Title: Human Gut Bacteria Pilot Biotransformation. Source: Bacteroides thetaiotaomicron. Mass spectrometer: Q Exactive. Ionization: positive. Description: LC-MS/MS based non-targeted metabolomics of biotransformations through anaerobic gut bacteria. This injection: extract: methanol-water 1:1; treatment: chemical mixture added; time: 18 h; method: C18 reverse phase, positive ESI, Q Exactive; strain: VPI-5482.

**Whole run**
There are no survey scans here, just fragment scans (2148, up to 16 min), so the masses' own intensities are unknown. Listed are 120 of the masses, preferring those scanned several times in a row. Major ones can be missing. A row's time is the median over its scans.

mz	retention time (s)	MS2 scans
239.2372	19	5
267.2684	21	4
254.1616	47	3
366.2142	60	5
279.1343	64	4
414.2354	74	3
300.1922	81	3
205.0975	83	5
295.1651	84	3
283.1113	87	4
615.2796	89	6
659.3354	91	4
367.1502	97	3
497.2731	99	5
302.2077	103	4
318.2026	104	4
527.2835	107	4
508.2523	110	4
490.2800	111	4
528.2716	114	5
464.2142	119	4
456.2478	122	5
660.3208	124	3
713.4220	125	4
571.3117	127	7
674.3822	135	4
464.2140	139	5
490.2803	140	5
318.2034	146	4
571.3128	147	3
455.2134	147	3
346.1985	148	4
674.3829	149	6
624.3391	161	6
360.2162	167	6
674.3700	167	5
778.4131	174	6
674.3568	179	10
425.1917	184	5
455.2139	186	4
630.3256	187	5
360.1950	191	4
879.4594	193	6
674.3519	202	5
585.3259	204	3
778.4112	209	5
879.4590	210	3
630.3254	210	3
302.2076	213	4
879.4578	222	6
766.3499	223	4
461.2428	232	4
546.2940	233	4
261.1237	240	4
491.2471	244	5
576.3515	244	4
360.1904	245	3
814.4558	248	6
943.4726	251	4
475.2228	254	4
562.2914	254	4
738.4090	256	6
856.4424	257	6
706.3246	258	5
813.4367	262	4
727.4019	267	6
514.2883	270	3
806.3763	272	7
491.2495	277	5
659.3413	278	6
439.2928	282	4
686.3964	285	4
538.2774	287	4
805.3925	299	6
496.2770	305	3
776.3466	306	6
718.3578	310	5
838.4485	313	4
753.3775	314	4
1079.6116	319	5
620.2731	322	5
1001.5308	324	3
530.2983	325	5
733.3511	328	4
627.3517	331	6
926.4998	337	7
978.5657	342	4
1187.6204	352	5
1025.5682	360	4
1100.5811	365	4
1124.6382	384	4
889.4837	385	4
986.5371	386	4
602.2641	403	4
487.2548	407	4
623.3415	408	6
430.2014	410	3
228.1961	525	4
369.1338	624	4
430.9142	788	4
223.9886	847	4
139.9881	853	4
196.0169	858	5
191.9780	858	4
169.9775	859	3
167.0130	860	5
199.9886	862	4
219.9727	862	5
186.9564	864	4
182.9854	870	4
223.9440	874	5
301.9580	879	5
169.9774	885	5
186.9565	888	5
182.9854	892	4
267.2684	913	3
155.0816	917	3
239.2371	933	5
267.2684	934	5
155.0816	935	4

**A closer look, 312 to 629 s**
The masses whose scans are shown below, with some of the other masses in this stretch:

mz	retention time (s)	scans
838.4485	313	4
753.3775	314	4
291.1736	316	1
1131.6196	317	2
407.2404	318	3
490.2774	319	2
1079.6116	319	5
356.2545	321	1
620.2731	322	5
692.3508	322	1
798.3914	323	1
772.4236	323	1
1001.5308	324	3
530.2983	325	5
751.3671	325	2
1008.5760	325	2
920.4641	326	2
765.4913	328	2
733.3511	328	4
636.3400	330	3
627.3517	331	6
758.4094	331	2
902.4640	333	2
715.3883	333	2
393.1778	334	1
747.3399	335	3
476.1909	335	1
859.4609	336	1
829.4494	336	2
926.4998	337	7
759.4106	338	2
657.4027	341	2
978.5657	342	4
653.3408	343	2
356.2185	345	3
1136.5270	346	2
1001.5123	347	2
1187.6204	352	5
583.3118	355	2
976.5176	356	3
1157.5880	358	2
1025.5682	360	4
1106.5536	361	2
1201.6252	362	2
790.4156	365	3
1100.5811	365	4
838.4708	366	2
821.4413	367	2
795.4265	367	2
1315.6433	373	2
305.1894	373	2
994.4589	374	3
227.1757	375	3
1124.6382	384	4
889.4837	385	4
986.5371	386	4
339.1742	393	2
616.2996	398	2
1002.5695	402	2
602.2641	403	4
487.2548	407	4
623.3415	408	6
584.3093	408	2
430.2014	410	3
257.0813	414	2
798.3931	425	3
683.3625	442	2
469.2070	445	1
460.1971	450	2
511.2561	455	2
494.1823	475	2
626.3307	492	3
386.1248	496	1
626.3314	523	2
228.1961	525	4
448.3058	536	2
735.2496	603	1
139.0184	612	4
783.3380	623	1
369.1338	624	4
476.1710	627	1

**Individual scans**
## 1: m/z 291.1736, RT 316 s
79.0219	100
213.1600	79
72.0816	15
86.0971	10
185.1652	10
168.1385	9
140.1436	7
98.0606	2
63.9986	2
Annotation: Candidate ion formulas, none certain: C13H27N2O3S+, score 0.72. The first would be C13H26N2O3S as [M+H]+. If C13H27N2O3S+: assigned product ions: 213.1600 C11H21N2O2+, 185.1652 C10H21N2O+, 168.1385 C10H18NO+, 140.1436 C9H18N+, 86.0971 C5H12N+, 79.0219 C2H7OS+, 72.0816 C4H10N+.

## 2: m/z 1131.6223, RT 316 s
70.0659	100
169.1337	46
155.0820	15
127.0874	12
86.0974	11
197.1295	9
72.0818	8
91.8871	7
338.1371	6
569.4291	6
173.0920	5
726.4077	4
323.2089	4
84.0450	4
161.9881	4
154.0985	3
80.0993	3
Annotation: Best ion formula, uncertain: C51H83N14O15+. Confidence 0.57.
Fragment ions:
70.0659: C4H8N+
72.0818: C4H10N+
86.0974: C5H12N+
127.0874: C6H11N2O+
155.0820: C7H11N2O2+
169.1337: C9H17N2O+
173.0920: C7H13N2O3+
197.1295: C10H17N2O2+
338.1371: C16H16N7O2+

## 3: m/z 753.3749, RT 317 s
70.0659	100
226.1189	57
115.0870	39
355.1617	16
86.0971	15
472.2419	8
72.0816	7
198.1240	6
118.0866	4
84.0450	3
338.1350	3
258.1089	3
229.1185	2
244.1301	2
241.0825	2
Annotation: Likely formula C33H52N8O12 ([M+H]+, ion C33H53N8O12+). Confidence 0.78. Likely class: Polypeptides.
Candidates for C33H52N8O12 [M+H]+, with the chance of each:
CC(C)CC(NC(=O)CNC(=O)C1CCC(=O)N1)C(=O)N1CCCC1C(=O)NC(CCC(N)=O)C(=O)NC(CCC(=O)O)C(=O)NC(C(=O)O)C(C)C (in silico): 0.06
CCC(C)C(NC(=O)CNC(=O)C1CCC(=O)N1)C(=O)N1CCCC1C(=O)NC(CCC(N)=O)C(=O)NC(CCC(=O)O)C(=O)NC(C(=O)O)C(C)C (in silico): 0.04
none of these: 0.90
Fragment ions:
70.0659: C4H8N+
72.0816: C4H10N+
86.0971: C5H12N+
115.0870: C5H11N2O+
118.0866: C5H12NO2+
198.1240: C9H16N3O2+
226.1189: C10H16N3O3+
472.2419: C20H34N5O8+

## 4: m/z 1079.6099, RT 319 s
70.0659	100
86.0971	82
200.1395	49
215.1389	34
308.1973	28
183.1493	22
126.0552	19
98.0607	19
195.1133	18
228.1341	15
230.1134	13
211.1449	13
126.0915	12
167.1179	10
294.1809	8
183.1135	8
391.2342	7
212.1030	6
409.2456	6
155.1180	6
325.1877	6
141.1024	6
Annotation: Tentatively CCC(C)C(NC(=O)C(N)CC(N)=O)C(=O)N1CCCC1C(=O)N1CCCC1C(=O)NC(CC(C)C)C(=O)NC(C(=O)NC(CCC(N)=O)C(=O)NC(C(=O)N1CCCC1C(=O)NC(C(=O)O)C(C)C)C(C)O)C(C)O or a related isomer (C49H82N12O15, [M+H]+). Confidence 0.52.
Candidates for C49H82N12O15 [M+H]+, with the chance of each:
CCC(C)C(NC(=O)C(N)CC(N)=O)C(=O)N1CCCC1C(=O)N1CCCC1C(=O)NC(CC(C)C)C(=O)NC(C(=O)NC(CCC(N)=O)C(=O)NC(C(=O)N1CCCC1C(=O)NC(C(=O)O)C(C)C)C(C)O)C(C)O: 0.25
none of these: 0.75
Fragment ions:
70.0659: C4H8N+
86.0971: C5H12N+
98.0607: C5H8NO+
126.0552: C6H8NO2+
126.0915: C7H12NO+
141.1024: C7H13N2O+
155.1180: C8H15N2O+
167.1179: C9H15N2O+
183.1135: C9H15N2O2+
183.1493: C10H19N2O+
195.1133: C10H15N2O2+
200.1395: C9H18N3O2+
211.1449: C11H19N2O2+
212.1030: C9H14N3O3+
215.1389: C10H19N2O3+
228.1341: C10H18N3O3+
230.1134: C9H16N3O4+
308.1973: C16H26N3O3+

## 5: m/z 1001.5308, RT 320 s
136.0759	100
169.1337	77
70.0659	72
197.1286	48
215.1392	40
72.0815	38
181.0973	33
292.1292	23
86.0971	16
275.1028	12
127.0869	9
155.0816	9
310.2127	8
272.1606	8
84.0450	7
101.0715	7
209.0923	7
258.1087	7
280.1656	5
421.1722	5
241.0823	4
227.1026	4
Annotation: [M+H]+ of C47H72N10O14; probably CC(C)CC(NC(=O)C(NC(=O)C1CCCN1C(=O)C(CCC(=O)O)NC(=O)C(CCC(N)=O)NC(=O)C(N)Cc1ccc(O)cc1)C(C)C)C(=O)NCC(=O)N1CCCC1C(=O)NC(C(=O)O)C(C)C or a near isomer. Confidence 0.74. Likely class: Carboxylic acids and derivatives.
Fragment ions:
70.0659: C4H8N+
72.0815: C4H10N+
84.0450: C4H6NO+
86.0971: C5H12N+
101.0715: C4H9N2O+
127.0869: C6H11N2O+
136.0759: C8H10NO+
155.0816: C7H11N2O2+
169.1337: C9H17N2O+
181.0973: C9H13N2O2+
197.1286: C10H17N2O2+
209.0923: C10H13N2O3+
215.1392: C10H19N2O3+
227.1026: C10H15N2O4+
241.0823: C10H13N2O5+
258.1087: C10H16N3O5+
272.1606: C12H22N3O4+
275.1028: C14H15N2O4+
280.1656: C14H22N3O3+
292.1292: C14H18N3O4+
310.2127: C16H28N3O3+

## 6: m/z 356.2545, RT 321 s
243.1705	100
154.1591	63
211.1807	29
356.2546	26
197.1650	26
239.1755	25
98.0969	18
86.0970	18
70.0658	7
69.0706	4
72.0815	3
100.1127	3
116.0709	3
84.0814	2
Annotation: Likely formula C18H33N3O4 ([M+H]+, ion C18H34N3O4+). Confidence 0.80. Likely class: Carboxylic acids and derivatives.
Fragment ions:
69.0706: C5H9+
70.0658: C4H8N+
86.0970: C5H12N+
98.0969: C6H12N+
154.1591: C10H20N+
197.1650: C11H21N2O+
211.1807: C12H23N2O+
239.1755: C13H23N2O2+
243.1705: C12H23N2O3+
356.2546: C18H34N3O4+ precursor

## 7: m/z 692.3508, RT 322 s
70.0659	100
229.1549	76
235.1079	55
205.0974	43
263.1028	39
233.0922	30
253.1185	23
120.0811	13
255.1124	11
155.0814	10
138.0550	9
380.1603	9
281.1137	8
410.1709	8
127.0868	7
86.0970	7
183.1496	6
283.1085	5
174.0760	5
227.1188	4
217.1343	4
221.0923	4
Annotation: Likely formula C33H49N5O11 ([M+H]+, ion C33H50N5O11+). Confidence 0.72. Likely class: Carboxylic acids and derivatives. A better scan would help confirm this.
Fragment ions:
70.0659: C4H8N+
86.0970: C5H12N+
120.0811: C8H10N+
127.0868: C6H11N2O+
138.0550: C7H8NO2+
155.0814: C7H11N2O2+
174.0760: C7H12NO4+
183.1496: C10H19N2O+
205.0974: C11H13N2O2+
217.1343: C13H17N2O+
221.0923: C11H13N2O3+
227.1188: C14H15N2O+
229.1549: C11H21N2O3+
233.0922: C12H13N2O3+
235.1079: C12H15N2O3+
253.1185: C12H17N2O4+
255.1124: C13H13N5O+•
263.1028: C13H15N2O4+
281.1137: C13H17N2O5+
283.1085: C16H15N2O3+
380.1603: C21H22N3O4+
410.1709: C22H24N3O5+

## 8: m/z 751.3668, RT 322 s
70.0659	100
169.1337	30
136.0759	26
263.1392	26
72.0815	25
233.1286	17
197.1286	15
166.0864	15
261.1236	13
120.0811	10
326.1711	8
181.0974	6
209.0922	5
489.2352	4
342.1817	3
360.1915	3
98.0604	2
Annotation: Tentatively CC(C)C(NC(=O)C1CCCN1C(=O)C(N)Cc1ccc(O)cc1)C(=O)NC(CCC(=O)O)C(=O)N1CCCC1C(=O)NC(Cc1ccccc1)C(=O)O or a related isomer (C38H50N6O10, [M+H]+). Confidence 0.63.
Fragment ions:
70.0659: C4H8N+
72.0815: C4H10N+
120.0811: C8H10N+
136.0759: C8H10NO+
166.0864: C9H12NO2+
169.1337: C9H17N2O+
181.0974: C9H13N2O2+
197.1286: C10H17N2O2+
209.0922: C10H13N2O3+
233.1286: C13H17N2O2+
261.1236: C14H17N2O3+
263.1392: C14H19N2O3+
326.1711: C15H24N3O5+

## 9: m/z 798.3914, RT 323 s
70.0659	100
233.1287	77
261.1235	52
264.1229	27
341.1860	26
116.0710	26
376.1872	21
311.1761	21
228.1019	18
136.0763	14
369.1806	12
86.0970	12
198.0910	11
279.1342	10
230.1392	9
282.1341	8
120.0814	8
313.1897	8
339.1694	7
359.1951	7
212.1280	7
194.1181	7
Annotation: Best ion formula, uncertain: C40H56N5O12+. Confidence 0.78. Likely class: Carboxylic acids and derivatives.
Fragment ions:
70.0659: C4H8N+
86.0970: C5H12N+
116.0710: C5H10NO2+
120.0814: C8H10N+
136.0763: C8H10NO+
194.1181: C11H16NO2+
198.0910: C13H12NO+
212.1280: C11H18NO3+
228.1019: C14H14NO2+
230.1392: C11H20NO4+
233.1287: C13H17N2O2+
261.1235: C14H17N2O3+
264.1229: C14H18NO4+
279.1342: C14H19N2O4+
282.1341: C14H20NO5+
311.1761: C19H23N2O2+
341.1860: C20H25N2O3+
376.1872: C19H26N3O5+

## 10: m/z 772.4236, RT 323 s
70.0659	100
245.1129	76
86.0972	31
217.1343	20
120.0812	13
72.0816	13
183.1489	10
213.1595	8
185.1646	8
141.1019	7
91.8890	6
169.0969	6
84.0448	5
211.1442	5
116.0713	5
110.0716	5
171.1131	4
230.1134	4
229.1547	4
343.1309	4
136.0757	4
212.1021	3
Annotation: Likely formula C38H57N7O10 ([M+H]+, ion C38H58N7O10+). Confidence 0.87. Likely class: Polypeptides.
Candidates for C38H57N7O10 [M+H]+, with the chance of each:
CC(C)CC(N)C(=O)NC(C(=O)NC(C)C(=O)N1CCCC1C(=O)NC(Cc1ccccc1)C(=O)N1CCCC1C(=O)NC(CCC(=O)O)C(=O)O)C(C)C (in silico): 0.13
none of these: 0.87
Fragment ions:
70.0659: C4H8N+
72.0816: C4H10N+
84.0448: C4H6NO+
86.0972: C5H12N+
110.0716: C5H8N3+
116.0713: C5H10NO2+
120.0812: C8H10N+
141.1019: C7H13N2O+
169.0969: C8H13N2O2+
171.1131: C8H15N2O2+
183.1489: C10H19N2O+
185.1646: C10H21N2O+
211.1442: C11H19N2O2+
213.1595: C11H21N2O2+
217.1343: C13H17N2O+
229.1547: C11H21N2O3+
230.1134: C9H16N3O4+

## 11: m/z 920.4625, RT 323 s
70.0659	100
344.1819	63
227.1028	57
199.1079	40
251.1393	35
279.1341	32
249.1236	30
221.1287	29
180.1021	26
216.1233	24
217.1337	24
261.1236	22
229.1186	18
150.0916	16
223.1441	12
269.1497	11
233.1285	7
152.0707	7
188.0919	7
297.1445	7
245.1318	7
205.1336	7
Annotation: Fragments with one fitting formula: 152.0707 C8H10NO2+, 150.0916 C9H12NO+, 70.0659 C4H8N+.

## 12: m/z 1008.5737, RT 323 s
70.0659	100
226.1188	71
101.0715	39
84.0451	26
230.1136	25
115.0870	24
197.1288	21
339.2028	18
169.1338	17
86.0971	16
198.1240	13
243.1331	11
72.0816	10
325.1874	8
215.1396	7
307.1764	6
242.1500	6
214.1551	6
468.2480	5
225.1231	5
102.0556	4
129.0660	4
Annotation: Best ion formula, uncertain: C46H78N11O14+. Confidence 0.89.
Fragment ions:
70.0659: C4H8N+
72.0816: C4H10N+
84.0451: C4H6NO+
86.0971: C5H12N+
101.0715: C4H9N2O+
115.0870: C5H11N2O+
169.1338: C9H17N2O+
197.1288: C10H17N2O2+
198.1240: C9H16N3O2+
214.1551: C10H20N3O2+
215.1396: C10H19N2O3+
225.1231: C11H17N2O3+
226.1188: C10H16N3O3+
230.1136: C9H16N3O4+
242.1500: C11H20N3O3+
243.1331: C9H17N5O3+•

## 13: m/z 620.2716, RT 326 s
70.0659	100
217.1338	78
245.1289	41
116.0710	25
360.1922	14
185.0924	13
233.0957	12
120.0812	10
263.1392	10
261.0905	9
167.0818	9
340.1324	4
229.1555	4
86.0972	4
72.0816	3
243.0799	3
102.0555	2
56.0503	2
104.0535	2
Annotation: Fragments with one fitting formula: 167.0818 C8H11N2O2+, 120.0812 C8H10N+, 116.0710 C5H10NO2+.

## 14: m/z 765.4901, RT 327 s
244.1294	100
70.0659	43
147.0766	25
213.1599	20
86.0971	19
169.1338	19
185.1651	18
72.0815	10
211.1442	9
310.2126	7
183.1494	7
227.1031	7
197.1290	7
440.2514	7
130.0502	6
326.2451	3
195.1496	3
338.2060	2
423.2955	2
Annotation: Likely formula C37H64N8O9 ([M+H]+, ion C37H65N8O9+). Confidence 0.76.
Fragment ions:
70.0659: C4H8N+
72.0815: C4H10N+
86.0971: C5H12N+
130.0502: C5H8NO3+
147.0766: C5H11N2O3+
169.1338: C9H17N2O+
183.1494: C10H19N2O+
185.1651: C10H21N2O+
197.1290: C10H17N2O2+
211.1442: C11H19N2O2+
213.1599: C11H21N2O2+
227.1031: C10H15N2O4+
244.1294: C10H18N3O4+
310.2126: C16H28N3O3+
440.2514: C20H34N5O6+

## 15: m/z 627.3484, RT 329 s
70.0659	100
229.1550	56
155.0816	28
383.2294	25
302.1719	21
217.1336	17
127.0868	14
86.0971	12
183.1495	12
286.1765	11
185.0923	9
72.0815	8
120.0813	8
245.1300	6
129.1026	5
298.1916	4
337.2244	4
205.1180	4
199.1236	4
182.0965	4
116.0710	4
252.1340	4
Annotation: [M+H]+ of C32H46N6O7; probably Isoleucine, L-prolyl-phenylalanyl-prolylglycyl-prolyl-, CCC(C)C(NC(=O)C1CCCN1C(=O)CNC(=O)C1CCCN1C(=O)C(Cc1ccccc1)NC(=O)C1CCCN1)C(=O)O or a near isomer. Confidence 0.73. Likely class: Polypeptides.
Fragment ions:
70.0659: C4H8N+
72.0815: C4H10N+
86.0971: C5H12N+
120.0813: C8H10N+
127.0868: C6H11N2O+
129.1026: C6H13N2O+
155.0816: C7H11N2O2+
183.1495: C10H19N2O+
185.0923: C8H13N2O3+
217.1336: C13H17N2O+
229.1550: C11H21N2O3+
245.1300: C14H17N2O2+
286.1765: C13H24N3O4+
298.1916: C18H24N3O+
302.1719: C13H24N3O5+
337.2244: C17H29N4O3+
383.2294: C18H31N4O5+

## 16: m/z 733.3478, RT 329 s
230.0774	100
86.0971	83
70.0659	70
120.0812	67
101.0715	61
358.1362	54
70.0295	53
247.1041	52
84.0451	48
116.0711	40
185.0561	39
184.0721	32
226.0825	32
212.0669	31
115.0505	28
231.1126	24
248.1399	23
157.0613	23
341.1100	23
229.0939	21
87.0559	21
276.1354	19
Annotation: Fragments with one fitting formula: 157.0613 C6H9N2O3+, 120.0812 C8H10N+, 116.0711 C5H10NO2+, 115.0505 C4H7N2O2+, 101.0715 C4H9N2O+, 87.0559 C3H7N2O+, 86.0971 C5H12N+, 84.0451 C4H6NO+.

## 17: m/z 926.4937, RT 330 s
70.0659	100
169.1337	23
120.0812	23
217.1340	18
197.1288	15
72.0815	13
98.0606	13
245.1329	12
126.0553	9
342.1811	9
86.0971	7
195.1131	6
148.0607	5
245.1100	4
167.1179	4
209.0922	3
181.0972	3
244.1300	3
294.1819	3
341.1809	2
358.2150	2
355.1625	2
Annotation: Fragments with one fitting formula: 169.1337 C9H17N2O+, 148.0607 C5H10NO4+, 126.0553 C6H8NO2+, 120.0812 C8H10N+, 98.0606 C5H8NO+, 86.0971 C5H12N+, 72.0815 C4H10N+.

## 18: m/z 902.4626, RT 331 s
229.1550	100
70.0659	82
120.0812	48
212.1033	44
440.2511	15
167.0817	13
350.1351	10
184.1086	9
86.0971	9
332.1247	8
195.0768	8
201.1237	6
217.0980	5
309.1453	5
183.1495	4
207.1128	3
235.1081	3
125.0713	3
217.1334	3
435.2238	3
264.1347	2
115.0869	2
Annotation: Tentatively CCC(C)C(NC(=O)C1CCCN1C(=O)C(CC(N)=O)NC(=O)C1CCCN1C(=O)C(NC(=O)C(CC(=O)O)NC(=O)C(CO)NC(=O)C(N)Cc1ccccc1)C(C)CC)C(=O)O or a related isomer (C42H63N9O13, [M+H]+). Confidence 0.51. Likely class: Peptidomimetics.
Candidates for C42H63N9O13 [M+H]+, with the chance of each:
CCC(C)C(NC(=O)C1CCCN1C(=O)C(CC(N)=O)NC(=O)C1CCCN1C(=O)C(NC(=O)C(CC(=O)O)NC(=O)C(CO)NC(=O)C(N)Cc1ccccc1)C(C)CC)C(=O)O: 0.28
CCC(C)C(NC(=O)C(CC(=O)O)NC(=O)C(CO)NC(=O)C(N)Cc1ccccc1)C(=O)N1CCCC1C(=O)NC(CC(N)=O)C(=O)N1CCCC1C(=O)NC(CC(C)C)C(=O)O (in silico): 0.03
none of these: 0.69
Fragment ions:
70.0659: C4H8N+
86.0971: C5H12N+
120.0812: C8H10N+
167.0817: C8H11N2O2+
183.1495: C10H19N2O+
184.1086: C8H14N3O2+
195.0768: C9H11N2O3+
201.1237: C9H17N2O3+
212.1033: C9H14N3O3+
217.0980: C12H13N2O2+
229.1550: C11H21N2O3+
309.1453: C15H21N2O5+
332.1247: C16H18N3O5+
350.1351: C16H20N3O6+

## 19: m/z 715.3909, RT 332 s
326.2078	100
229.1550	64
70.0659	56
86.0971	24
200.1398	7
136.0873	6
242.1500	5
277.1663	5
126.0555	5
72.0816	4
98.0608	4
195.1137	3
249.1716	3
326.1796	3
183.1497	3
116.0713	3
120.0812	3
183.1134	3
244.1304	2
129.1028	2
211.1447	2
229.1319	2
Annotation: Fragments with one fitting formula: 136.0873 C7H10N3+, 86.0971 C5H12N+, 70.0659 C4H8N+.

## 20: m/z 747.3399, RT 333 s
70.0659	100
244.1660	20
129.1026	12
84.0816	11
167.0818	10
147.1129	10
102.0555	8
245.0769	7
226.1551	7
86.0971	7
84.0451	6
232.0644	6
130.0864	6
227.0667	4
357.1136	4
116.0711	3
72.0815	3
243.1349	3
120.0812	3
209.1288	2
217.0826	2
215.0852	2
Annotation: Best ion formula, uncertain: C35H51N6O10S+. Confidence 0.59.
Fragment ions:
70.0659: C4H8N+
84.0451: C4H6NO+
84.0816: C5H10N+
86.0971: C5H12N+
102.0555: C4H8NO2+
129.1026: C6H13N2O+
130.0864: C6H12NO2+
147.1129: C6H15N2O2+
167.0818: C8H11N2O2+
226.1551: C11H20N3O2+
227.0667: C9H11N2O5+
232.0644: C9H14NO4S+
244.1660: C11H22N3O3+
245.0769: C9H13N2O6+

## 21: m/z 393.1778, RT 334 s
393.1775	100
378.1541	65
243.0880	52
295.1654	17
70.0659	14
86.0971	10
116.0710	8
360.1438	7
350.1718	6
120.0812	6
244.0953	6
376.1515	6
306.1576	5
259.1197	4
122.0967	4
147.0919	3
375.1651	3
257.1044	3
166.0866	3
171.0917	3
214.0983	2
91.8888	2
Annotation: Likely Cc1cc2c(cc1C)N(CC(O)C(O)C(O)CO)c1[nH]c(=O)[nH]c(=O)c1N2C (C18H24N4O6, [M+H]+). Confidence 0.71.
Candidates for C18H24N4O6 [M+H]+, with the chance of each:
Cc1cc2c(cc1C)N(CC(O)C(O)C(O)CO)c1[nH]c(=O)[nH]c(=O)c1N2C: 0.71
none of these: 0.29
Fragment ions:
70.0659: C4H8N+
86.0971: C5H12N+
116.0710: C5H10NO2+
120.0812: C8H10N+
122.0967: C8H12N+
147.0919: C9H11N2+
166.0866: C9H12NO2+
171.0917: C11H11N2+
243.0880: C12H11N4O2+
257.1044: C13H13N4O2+
259.1197: C13H15N4O2+
295.1654: C15H23N2O4+
350.1718: C17H24N3O5+
360.1438: C17H20N4O5+•
376.1515: C18H22N3O6+
378.1541: C17H22N4O6+•
393.1775: C18H25N4O6+ precursor

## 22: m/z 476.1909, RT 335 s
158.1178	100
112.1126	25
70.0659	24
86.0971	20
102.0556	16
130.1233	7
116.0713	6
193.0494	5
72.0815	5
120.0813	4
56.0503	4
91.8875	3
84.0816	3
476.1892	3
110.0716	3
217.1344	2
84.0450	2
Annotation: Fragments with one fitting formula: 158.1178 C8H16NO2+, 130.1233 C7H16NO+, 116.0713 C5H10NO2+, 112.1126 C7H14N+, 102.0556 C4H8NO2+, 86.0971 C5H12N+.

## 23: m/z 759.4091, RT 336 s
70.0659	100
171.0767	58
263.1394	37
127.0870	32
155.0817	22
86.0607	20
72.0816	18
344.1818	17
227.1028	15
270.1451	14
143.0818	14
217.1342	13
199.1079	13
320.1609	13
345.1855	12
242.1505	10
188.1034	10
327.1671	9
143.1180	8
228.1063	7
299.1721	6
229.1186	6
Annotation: Best ion formula, uncertain: C37H56N7O10+. What was isolated is the M+1 isotope of that ion. Confidence 0.58.

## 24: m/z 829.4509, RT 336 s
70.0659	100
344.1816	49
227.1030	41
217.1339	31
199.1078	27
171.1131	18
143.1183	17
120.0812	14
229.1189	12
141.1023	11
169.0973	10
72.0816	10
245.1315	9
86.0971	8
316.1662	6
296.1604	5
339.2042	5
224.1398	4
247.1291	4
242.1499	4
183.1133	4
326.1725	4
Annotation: Best ion formula, uncertain: C40H61N8O11+. Confidence 0.53.
Fragment ions:
70.0659: C4H8N+
72.0816: C4H10N+
86.0971: C5H12N+
120.0812: C8H10N+
141.1023: C7H13N2O+
143.1183: C7H15N2O+
169.0973: C8H13N2O2+
171.1131: C8H15N2O2+
199.1078: C9H15N2O3+
217.1339: C13H17N2O+
224.1398: C11H18N3O2+
227.1030: C10H15N2O4+
229.1189: C10H17N2O4+
247.1291: C10H19N2O5+
296.1604: C14H22N3O4+
316.1662: C17H22N3O3+
344.1816: C15H26N3O6+

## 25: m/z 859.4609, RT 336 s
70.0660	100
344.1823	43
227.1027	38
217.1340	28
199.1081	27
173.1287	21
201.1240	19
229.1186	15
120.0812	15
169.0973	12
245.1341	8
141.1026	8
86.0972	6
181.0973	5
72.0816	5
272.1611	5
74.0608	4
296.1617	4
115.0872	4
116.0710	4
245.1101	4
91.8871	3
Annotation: Best ion formula, uncertain: C41H63N8O12+. Confidence 0.84.
Fragment ions:
70.0660: C4H8N+
72.0816: C4H10N+
74.0608: C3H8NO+
86.0972: C5H12N+
120.0812: C8H10N+
141.1026: C7H13N2O+
169.0973: C8H13N2O2+
173.1287: C8H17N2O2+
181.0973: C9H13N2O2+
199.1081: C9H15N2O3+
201.1240: C9H17N2O3+
217.1340: C13H17N2O+
227.1027: C10H15N2O4+
229.1186: C10H17N2O4+
245.1341: C19H17+
272.1611: C12H22N3O4+
344.1823: C15H26N3O6+

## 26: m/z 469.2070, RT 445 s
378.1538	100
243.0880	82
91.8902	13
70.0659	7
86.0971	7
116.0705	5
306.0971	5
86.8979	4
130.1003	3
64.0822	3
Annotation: Fragments with one fitting formula: 86.0971 C5H12N+, 70.0659 C4H8N+.

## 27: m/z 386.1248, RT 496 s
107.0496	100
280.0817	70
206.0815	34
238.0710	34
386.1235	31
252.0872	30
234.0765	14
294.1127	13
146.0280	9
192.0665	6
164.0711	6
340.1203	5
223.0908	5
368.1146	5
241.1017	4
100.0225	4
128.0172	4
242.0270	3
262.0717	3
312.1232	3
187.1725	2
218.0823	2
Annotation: Candidate ion formulas, none certain: C20H20NO7+, score 0.89. The first would be C20H19NO7 as [M+H]+. If C20H20NO7+: assigned product ions: 368.1146 C20H18NO6+, 294.1127 C18H16NO3+, 280.0817 C13H14NO6+, 252.0872 C12H14NO5+, 241.1017 C19H13+, 238.0710 C11H12NO5+, 234.0765 C12H12NO4+, 206.0815 C11H12NO3+, 192.0665 C10H10NO3+, 164.0711 C9H10NO2+, 107.0496 C7H7O+.

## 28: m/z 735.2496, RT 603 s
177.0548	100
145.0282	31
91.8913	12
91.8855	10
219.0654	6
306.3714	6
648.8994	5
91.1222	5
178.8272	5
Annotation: Candidate ion formulas, none certain: C35H43O17+, score 0.58. The first would be C35H42O17 as [M+H]+. If C35H43O17+: fragments: 219.0654 C12H11O4+, 177.0548 C10H9O3+, 145.0282 C9H5O2+.

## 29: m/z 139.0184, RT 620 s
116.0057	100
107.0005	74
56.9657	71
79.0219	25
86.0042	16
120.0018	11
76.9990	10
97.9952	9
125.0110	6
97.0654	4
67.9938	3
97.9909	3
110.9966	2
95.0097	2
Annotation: Probably not a sample metabolite as such: calcium adduct ion, CaC4H7N2O+. A better scan would help confirm this. Confidence 0.91.

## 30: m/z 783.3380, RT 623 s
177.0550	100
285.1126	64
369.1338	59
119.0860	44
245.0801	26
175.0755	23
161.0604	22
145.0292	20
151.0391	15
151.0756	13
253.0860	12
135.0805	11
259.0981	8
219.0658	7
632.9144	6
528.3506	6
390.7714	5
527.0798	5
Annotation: Fragments with one fitting formula: 135.0805 C9H11O+, 119.0860 C9H11+.

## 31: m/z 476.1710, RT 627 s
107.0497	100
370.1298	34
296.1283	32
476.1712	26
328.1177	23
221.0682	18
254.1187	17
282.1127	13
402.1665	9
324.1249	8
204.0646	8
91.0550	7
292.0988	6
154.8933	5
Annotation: Fragments with one fitting formula: 107.0497 C7H7O+, 91.0550 C7H7+.

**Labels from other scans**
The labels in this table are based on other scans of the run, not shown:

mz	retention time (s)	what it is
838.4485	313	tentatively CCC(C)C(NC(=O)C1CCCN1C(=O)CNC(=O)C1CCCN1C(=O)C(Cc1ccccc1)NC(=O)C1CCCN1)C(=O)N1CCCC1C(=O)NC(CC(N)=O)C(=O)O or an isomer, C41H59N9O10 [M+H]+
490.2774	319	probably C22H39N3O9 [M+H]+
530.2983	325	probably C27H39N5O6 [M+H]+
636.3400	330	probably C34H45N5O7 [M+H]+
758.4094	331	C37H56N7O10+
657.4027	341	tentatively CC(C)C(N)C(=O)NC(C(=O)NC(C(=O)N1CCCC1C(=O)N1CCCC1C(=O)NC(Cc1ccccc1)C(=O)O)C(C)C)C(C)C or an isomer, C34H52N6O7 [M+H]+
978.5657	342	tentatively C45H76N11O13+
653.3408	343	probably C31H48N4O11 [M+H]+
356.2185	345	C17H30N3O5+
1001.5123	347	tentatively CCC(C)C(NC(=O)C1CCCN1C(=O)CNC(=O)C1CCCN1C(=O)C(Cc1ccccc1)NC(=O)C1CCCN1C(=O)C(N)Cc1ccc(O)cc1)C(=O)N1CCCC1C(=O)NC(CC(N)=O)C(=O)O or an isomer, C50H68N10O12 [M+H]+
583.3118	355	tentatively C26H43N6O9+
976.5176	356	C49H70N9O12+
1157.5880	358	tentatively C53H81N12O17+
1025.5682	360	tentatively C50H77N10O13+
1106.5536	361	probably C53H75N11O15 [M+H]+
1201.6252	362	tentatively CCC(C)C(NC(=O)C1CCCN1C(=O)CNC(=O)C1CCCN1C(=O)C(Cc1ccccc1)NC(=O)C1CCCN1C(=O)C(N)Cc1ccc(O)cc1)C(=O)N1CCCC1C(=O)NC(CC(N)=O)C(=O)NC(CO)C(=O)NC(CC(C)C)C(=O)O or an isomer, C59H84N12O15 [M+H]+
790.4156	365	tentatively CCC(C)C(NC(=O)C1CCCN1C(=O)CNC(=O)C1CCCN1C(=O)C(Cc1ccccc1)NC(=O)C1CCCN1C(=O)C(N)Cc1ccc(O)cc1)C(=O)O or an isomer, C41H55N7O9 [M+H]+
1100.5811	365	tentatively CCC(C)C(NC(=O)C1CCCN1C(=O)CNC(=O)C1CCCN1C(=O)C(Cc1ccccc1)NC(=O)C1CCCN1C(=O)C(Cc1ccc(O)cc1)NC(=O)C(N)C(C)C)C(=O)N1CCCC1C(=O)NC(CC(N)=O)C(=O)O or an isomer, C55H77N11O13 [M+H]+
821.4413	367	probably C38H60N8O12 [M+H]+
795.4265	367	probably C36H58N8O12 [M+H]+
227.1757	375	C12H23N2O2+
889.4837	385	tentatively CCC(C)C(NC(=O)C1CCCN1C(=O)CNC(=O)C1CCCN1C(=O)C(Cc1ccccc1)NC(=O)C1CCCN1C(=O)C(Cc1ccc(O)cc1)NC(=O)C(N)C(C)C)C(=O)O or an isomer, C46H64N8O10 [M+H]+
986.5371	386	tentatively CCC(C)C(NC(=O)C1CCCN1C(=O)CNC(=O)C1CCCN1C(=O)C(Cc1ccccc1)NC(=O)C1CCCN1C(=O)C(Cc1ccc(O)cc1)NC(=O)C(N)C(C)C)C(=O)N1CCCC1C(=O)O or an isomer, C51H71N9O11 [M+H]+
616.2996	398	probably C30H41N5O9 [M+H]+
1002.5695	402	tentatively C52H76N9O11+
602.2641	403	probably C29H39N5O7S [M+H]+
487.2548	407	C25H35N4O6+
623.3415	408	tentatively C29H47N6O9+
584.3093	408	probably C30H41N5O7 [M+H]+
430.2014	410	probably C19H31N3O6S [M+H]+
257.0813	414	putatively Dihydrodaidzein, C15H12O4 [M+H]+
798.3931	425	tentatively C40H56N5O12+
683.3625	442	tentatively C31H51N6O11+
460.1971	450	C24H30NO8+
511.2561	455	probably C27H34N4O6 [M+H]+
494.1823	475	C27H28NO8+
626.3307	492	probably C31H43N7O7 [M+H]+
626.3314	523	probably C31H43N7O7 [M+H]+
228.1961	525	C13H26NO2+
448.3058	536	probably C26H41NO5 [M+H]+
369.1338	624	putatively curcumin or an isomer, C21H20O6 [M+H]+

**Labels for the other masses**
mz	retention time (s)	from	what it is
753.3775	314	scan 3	probably C33H52N8O12 [M+H]+
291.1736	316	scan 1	unknown
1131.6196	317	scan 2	tentatively C51H83N14O15+
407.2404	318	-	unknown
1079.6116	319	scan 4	tentatively CCC(C)C(NC(=O)C(N)CC(N)=O)C(=O)N1CCCC1C(=O)N1CCCC1C(=O)NC(CC(C)C)C(=O)NC(C(=O)NC(CCC(N)=O)C(=O)NC(C(=O)N1CCCC1C(=O)NC(C(=O)O)C(C)C)C(C)O)C(C)O or an isomer, C49H82N12O15 [M+H]+
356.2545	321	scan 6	probably C18H33N3O4 [M+H]+
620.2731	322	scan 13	unknown
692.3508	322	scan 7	probably C33H49N5O11 [M+H]+
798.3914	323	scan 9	tentatively C40H56N5O12+
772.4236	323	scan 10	probably C38H57N7O10 [M+H]+
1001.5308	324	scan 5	likely CC(C)CC(NC(=O)C(NC(=O)C1CCCN1C(=O)C(CCC(=O)O)NC(=O)C(CCC(N)=O)NC(=O)C(N)Cc1ccc(O)cc1)C(C)C)C(=O)NCC(=O)N1CCCC1C(=O)NC(C(=O)O)C(C)C or an isomer, C47H72N10O14 [M+H]+
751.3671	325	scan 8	tentatively CC(C)C(NC(=O)C1CCCN1C(=O)C(N)Cc1ccc(O)cc1)C(=O)NC(CCC(=O)O)C(=O)N1CCCC1C(=O)NC(Cc1ccccc1)C(=O)O or an isomer, C38H50N6O10 [M+H]+
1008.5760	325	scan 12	tentatively C46H78N11O14+
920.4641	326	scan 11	unknown
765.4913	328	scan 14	probably C37H64N8O9 [M+H]+
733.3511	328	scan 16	unknown
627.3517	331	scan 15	likely Isoleucine, L-prolyl-phenylalanyl-prolylglycyl-prolyl- or an isomer, C32H46N6O7 [M+H]+
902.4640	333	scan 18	tentatively CCC(C)C(NC(=O)C1CCCN1C(=O)C(CC(N)=O)NC(=O)C1CCCN1C(=O)C(NC(=O)C(CC(=O)O)NC(=O)C(CO)NC(=O)C(N)Cc1ccccc1)C(C)CC)C(=O)O or an isomer, C42H63N9O13 [M+H]+
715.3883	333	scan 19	unknown
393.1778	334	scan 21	likely Cc1cc2c(cc1C)N(CC(O)C(O)C(O)CO)c1[nH]c(=O)[nH]c(=O)c1N2C, C18H24N4O6 [M+H]+
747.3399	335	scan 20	tentatively C35H51N6O10S+
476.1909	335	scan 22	unknown
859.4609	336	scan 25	tentatively C41H63N8O12+
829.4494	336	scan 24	tentatively C40H61N8O11+
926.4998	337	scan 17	unknown
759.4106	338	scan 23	perhaps an isotope peak of C37H56N7O10+
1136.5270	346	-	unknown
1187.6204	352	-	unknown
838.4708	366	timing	probably [M+NH4]+ of the molecule that gives 821.4413 (C38H60N8O12)
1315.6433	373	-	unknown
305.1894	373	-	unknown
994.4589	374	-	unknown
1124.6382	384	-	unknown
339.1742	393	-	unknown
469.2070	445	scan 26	unknown
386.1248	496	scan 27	unknown
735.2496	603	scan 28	unknown
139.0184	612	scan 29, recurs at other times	probably a calcium adduct ion (perhaps background, or a peak's tail)
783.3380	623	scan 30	unknown
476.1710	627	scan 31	unknown

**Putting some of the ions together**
- At 367 s, 2 masses probably come from one molecule, C38H60N8O12: 821.4413 [M+H]+ and 838.4708 [M+NH4]+.